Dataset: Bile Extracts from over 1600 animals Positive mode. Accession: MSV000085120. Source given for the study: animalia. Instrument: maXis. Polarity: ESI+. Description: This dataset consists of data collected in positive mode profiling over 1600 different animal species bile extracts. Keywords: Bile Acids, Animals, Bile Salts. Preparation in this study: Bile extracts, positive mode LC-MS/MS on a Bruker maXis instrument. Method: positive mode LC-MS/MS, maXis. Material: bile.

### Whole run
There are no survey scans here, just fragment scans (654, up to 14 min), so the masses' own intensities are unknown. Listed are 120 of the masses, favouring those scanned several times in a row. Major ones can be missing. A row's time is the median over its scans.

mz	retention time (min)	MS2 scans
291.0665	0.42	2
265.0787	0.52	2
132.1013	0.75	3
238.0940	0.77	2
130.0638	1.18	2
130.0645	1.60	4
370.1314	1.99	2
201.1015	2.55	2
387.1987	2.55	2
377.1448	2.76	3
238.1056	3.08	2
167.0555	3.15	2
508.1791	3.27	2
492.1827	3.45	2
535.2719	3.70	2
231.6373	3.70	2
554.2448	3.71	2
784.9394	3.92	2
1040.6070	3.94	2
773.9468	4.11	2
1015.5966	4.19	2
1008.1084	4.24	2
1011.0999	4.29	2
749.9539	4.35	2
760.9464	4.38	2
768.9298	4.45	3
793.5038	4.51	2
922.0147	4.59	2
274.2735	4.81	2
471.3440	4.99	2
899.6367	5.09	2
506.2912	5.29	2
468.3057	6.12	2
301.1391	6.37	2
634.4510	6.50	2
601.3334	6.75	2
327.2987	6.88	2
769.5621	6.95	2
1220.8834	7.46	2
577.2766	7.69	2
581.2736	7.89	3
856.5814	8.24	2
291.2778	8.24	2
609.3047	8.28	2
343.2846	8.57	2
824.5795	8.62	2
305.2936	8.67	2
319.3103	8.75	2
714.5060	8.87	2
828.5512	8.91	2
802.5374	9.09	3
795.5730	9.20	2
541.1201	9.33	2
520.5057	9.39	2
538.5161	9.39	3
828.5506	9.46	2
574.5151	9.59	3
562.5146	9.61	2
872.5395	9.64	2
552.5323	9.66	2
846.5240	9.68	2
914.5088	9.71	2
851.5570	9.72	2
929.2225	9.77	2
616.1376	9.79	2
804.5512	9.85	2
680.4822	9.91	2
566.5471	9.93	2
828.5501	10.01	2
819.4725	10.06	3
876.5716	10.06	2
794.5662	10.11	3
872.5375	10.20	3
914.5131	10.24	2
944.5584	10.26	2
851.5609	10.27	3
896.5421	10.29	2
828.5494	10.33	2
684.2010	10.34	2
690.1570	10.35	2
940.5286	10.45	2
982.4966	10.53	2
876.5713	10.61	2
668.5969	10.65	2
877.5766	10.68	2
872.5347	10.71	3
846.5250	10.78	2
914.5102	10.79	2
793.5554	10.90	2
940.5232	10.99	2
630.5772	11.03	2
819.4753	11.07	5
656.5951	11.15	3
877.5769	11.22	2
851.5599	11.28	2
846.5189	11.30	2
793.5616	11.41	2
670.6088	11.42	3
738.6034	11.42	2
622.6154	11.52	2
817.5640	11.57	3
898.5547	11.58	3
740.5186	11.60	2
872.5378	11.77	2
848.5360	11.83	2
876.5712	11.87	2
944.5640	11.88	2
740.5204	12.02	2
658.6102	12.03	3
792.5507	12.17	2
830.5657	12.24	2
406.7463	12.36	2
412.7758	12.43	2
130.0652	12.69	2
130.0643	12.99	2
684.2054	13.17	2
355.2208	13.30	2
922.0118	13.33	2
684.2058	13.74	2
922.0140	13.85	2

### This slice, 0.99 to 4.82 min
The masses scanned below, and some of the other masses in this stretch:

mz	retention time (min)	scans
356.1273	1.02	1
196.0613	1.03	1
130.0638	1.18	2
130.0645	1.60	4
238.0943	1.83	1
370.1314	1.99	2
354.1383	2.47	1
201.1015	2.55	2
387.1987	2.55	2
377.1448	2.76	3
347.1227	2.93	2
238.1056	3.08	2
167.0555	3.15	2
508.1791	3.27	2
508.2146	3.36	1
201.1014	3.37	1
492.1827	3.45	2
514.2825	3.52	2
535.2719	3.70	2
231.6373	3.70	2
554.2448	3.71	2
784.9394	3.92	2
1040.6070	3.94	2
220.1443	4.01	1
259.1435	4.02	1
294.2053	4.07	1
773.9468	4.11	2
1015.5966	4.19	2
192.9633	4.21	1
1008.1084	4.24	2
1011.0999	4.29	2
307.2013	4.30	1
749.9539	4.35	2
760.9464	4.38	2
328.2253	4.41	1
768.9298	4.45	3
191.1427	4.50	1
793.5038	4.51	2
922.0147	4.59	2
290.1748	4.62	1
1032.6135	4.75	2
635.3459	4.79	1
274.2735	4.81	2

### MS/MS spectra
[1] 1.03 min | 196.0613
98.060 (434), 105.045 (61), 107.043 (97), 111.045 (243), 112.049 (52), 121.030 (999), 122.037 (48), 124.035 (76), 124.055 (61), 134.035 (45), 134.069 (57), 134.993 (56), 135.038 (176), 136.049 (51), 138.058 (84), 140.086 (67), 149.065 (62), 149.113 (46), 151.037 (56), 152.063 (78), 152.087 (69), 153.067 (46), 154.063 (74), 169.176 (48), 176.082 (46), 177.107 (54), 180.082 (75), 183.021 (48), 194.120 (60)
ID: Ion formula probably C9H10NO4+. This scan alone may not settle the call.

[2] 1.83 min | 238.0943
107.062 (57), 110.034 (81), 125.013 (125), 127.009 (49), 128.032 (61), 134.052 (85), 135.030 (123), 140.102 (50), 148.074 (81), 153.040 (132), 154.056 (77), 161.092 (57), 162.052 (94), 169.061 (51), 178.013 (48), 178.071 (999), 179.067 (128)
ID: No confident match or formula.

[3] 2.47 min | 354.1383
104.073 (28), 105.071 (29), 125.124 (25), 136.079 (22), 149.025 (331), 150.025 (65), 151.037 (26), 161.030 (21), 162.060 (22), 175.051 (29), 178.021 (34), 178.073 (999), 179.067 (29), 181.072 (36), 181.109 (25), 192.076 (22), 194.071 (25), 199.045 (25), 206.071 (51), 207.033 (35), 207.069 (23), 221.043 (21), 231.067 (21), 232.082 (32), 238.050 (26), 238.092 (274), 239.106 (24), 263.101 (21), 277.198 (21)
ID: Ion formula probably C14H20N5O6+. (p = 0.56).
Ranked candidates for C14H19N5O6 [M+H]+:
COC(=O)C(C)Nc1nc2c(ncn2C2OC(CO)CC2O)c(=O)[nH]1 (in silico), p=12%
not listed, p=88%
Fragment ions:
m/z 238.092 C9H12N5O3+
m/z 206.071 C13H8N3+
m/z 178.073 C7H8N5O+

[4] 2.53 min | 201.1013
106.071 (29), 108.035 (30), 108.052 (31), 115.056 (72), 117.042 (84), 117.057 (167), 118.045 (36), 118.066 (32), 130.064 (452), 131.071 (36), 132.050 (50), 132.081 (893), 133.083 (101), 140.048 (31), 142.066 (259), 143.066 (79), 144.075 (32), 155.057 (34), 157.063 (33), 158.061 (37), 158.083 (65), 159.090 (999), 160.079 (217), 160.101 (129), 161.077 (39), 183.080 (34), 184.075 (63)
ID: Ion formula probably C12H13N2O+. (p = 0.68).
Fragment ions:
m/z 159.090 C10H11N2+ loss of C2H2O
m/z 142.066 C10H8N+ loss of C2H5NO
m/z 132.081 C9H10N+ loss of C3H3NO
m/z 130.064 C9H8N+ loss of C3H5NO

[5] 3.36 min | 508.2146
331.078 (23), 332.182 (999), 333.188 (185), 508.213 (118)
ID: Ion C23H35NNaO10+, likely [M+Na]+ of C23H35NO10; structure open. Another ion of the same compound would help confirm this. (p = 0.83).
Fragment ions:
m/z 508.213 C23H35NNaO10+ (precursor)
m/z 332.182 C17H27NNaO4+

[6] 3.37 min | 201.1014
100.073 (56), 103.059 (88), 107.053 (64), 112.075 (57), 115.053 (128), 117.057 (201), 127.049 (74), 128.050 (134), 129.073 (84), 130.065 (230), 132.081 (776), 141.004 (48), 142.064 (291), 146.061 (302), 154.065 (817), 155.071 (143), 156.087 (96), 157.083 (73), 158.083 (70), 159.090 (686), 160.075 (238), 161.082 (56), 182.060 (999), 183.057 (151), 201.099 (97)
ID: Ion C12H13N2O+, likely [M+H]+ of C12H12N2O; structure open. (p = 0.89).
Ranked candidates for C12H12N2O [M+H]+:
Harmalol, CC1=NCCc2c1[nH]c1cc(O)ccc21, p=14%
not listed, p=86%
Fragment ions:
m/z 160.075 C10H10NO+ loss of C2H3N
m/z 154.065 C11H8N+ loss of CH5NO
m/z 142.064 C10H8N+ loss of C2H5NO
m/z 132.081 C9H10N+ loss of C3H3NO
m/z 130.065 C9H8N+ loss of C3H5NO
m/z 128.050 C9H6N+ loss of C3H7NO
m/z 115.053 C9H7+ loss of C3H6N2O
m/z 112.075 C6H10NO+ loss of C6H3N

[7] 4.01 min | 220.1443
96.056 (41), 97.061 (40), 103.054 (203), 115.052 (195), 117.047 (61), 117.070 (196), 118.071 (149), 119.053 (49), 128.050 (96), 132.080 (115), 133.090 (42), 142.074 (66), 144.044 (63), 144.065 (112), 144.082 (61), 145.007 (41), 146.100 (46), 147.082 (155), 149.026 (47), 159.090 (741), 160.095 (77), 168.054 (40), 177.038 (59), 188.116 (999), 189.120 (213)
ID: Low-mass fragments fit 117.070 C9H9+, 103.054 C8H7+. Candidate ion formulas, none certain: C12H18N3O+, score 0.16.

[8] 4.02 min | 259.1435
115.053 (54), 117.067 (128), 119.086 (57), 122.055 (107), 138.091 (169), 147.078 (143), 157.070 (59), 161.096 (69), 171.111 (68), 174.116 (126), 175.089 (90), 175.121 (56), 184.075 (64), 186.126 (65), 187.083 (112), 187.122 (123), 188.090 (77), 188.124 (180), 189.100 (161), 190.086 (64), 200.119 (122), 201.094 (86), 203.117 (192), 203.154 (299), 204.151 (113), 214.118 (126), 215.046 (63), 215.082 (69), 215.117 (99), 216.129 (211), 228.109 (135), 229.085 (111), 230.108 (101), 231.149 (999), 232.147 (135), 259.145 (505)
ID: Ion formula probably C15H19N2O2+. (p = 0.56).
Fragment ions:
m/z 259.145 C15H19N2O2+ (precursor)
m/z 231.149 C14H19N2O+ loss of CO
m/z 215.117 C13H15N2O+ loss of C2H4O
m/z 215.082 C12H11N2O2+ loss of C3H8
m/z 203.154 C13H19N2+ loss of C2O2
m/z 203.117 C12H15N2O+ loss of C3H4O
m/z 190.086 C11H12NO2+ loss of C4H7N
m/z 189.100 C11H13N2O+ loss of C4H6O
m/z 187.122 C12H15N2+ loss of C3H4O2
m/z 161.096 C11H13O+ loss of C4H6N2O
m/z 138.091 C8H12NO+
m/z 119.086 C9H11+
m/z 117.067 C4H9N2O2+
m/z 115.053 C9H7+

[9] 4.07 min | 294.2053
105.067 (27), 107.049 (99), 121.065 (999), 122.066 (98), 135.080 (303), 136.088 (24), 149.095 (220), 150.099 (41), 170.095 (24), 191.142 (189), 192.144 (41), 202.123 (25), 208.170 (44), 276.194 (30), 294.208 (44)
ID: Level 3: C17H27NO3 | [M+H]+ | Embutramide or isomer | CCC(CC)(CNC(=O)CCCO)c1cccc(OC)c1 Alternative with the same formula: Venlafaxine N-Oxide (COc1ccc(C(C[N+](C)(C)[O-])C2(O)CCCCC2)cc1).
Fragment ions:
m/z 294.208 C17H28NO3+ (precursor)
m/z 276.194 C17H26NO2+ loss of H2O
m/z 208.170 C13H22NO+ loss of C4H6O2
m/z 191.142 C13H19O+
m/z 149.095 C10H13O+
m/z 135.080 C9H11O+
m/z 121.065 C8H9O+

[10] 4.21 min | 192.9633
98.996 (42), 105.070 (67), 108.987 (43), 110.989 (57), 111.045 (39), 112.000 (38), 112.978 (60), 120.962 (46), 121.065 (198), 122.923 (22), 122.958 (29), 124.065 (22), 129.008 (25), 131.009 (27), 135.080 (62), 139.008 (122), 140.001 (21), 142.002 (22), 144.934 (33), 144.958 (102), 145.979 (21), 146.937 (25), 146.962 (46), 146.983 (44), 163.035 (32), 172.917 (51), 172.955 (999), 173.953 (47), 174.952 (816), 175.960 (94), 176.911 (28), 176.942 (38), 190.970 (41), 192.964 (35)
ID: Losses from the precursor: H2O to 174.952.

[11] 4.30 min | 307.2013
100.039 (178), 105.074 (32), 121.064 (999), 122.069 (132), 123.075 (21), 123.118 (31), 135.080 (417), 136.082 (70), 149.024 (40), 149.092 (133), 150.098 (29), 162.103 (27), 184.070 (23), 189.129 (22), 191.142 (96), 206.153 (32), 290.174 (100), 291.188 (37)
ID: Ion C17H27N2O3+, likely [M+H]+ of C17H26N2O3; structure open. (p = 0.80).
Fragment ions:
m/z 290.174 C17H24NO3+ loss of NH3
m/z 191.142 C13H19O+
m/z 149.092 C5H13N2O3+
m/z 135.080 C9H11O+
m/z 121.064 C8H9O+
m/z 100.039 C4H6NO2+

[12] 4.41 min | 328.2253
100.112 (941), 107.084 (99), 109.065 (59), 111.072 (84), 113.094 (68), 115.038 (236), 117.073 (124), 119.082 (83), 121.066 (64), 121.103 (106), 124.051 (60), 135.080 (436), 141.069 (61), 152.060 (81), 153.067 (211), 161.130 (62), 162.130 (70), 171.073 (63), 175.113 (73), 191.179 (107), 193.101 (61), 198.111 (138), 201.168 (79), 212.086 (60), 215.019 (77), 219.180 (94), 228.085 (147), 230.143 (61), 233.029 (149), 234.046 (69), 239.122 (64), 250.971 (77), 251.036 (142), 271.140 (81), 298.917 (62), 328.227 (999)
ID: Ion C21H30NO2+, likely [M+H]+ of C21H29NO2; structure open. (p = 0.70).
Ranked candidates for C21H29NO2 [M+H]+:
COc1ccccc1CCc1ccccc1OCCCCN(C)C, p=23%
1-[4-[2-(diethylamino)ethoxy]phenyl]-1-phenylpropan-1-ol, CCN(CC)CCOc1ccc(C(O)(CC)c2ccccc2)cc1, p=3%
not listed, p=74%
Fragment ions:
m/z 328.227 C21H30NO2+ (precursor)
m/z 191.179 C14H23+
m/z 141.069 C11H9+
m/z 135.080 C9H11O+
m/z 109.065 C7H9O+
m/z 107.084 C8H11+
m/z 100.112 C6H14N+

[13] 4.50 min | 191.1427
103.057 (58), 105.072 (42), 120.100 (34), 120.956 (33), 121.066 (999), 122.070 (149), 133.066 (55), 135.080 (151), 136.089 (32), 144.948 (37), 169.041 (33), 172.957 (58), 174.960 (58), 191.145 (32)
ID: Ion formula probably C13H19O+. Another ion of the same compound would help confirm this.

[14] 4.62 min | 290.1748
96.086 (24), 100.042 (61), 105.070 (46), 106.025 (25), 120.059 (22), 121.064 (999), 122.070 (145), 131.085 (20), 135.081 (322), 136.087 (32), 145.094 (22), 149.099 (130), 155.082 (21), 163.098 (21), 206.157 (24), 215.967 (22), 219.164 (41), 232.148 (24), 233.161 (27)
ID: Ion formula probably C17H24NO3+. Another ion of the same compound would help confirm this. (p = 0.68).
Fragment ions:
m/z 135.081 C9H11O+
m/z 121.064 C8H9O+
m/z 105.070 C8H9+

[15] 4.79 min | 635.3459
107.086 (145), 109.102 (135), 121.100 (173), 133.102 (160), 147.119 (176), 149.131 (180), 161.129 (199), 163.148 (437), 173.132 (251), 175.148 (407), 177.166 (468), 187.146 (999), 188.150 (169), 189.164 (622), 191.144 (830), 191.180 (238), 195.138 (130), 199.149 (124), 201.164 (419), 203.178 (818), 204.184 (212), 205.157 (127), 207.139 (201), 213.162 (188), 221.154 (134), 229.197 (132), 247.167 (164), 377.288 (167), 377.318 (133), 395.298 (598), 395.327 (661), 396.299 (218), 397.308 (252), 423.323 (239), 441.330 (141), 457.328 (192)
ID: Low-mass fragments fit 173.132 C13H17+, 163.148 C12H19+, 133.102 C10H13+, 109.102 C8H13+, 107.086 C8H11+.

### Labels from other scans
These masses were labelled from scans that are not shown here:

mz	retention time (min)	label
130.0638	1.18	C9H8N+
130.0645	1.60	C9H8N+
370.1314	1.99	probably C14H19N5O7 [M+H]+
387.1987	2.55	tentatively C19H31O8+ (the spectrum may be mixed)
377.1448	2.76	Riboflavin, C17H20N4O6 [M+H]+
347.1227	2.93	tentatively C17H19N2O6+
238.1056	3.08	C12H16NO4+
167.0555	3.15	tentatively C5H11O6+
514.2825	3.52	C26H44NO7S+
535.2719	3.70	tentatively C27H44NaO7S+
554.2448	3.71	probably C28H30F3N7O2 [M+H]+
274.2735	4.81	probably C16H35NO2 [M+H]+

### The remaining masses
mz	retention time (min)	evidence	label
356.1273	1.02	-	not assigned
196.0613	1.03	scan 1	tentatively C9H10NO4+
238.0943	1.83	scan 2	not assigned
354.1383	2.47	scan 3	tentatively C14H20N5O6+
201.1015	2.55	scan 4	tentatively C12H13N2O+
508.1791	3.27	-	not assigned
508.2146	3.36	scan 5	probably C23H35NO10 [M+Na]+
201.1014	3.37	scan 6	probably C12H12N2O [M+H]+
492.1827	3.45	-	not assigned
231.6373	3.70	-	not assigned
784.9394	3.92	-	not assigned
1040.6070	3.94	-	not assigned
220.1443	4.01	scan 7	not assigned
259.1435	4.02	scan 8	tentatively C15H19N2O2+
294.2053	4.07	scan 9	tentatively Embutramide or an isomer, C17H27NO3 [M+H]+
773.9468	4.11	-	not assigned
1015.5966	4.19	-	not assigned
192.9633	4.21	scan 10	not assigned
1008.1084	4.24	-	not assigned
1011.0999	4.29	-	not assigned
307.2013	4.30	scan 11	probably C17H26N2O3 [M+H]+
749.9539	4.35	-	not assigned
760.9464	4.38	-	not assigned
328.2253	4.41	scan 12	probably C21H29NO2 [M+H]+
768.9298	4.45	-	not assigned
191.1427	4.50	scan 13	tentatively C13H19O+
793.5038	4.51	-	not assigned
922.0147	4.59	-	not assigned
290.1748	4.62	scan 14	tentatively C17H24NO3+
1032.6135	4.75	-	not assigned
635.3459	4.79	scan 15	not assigned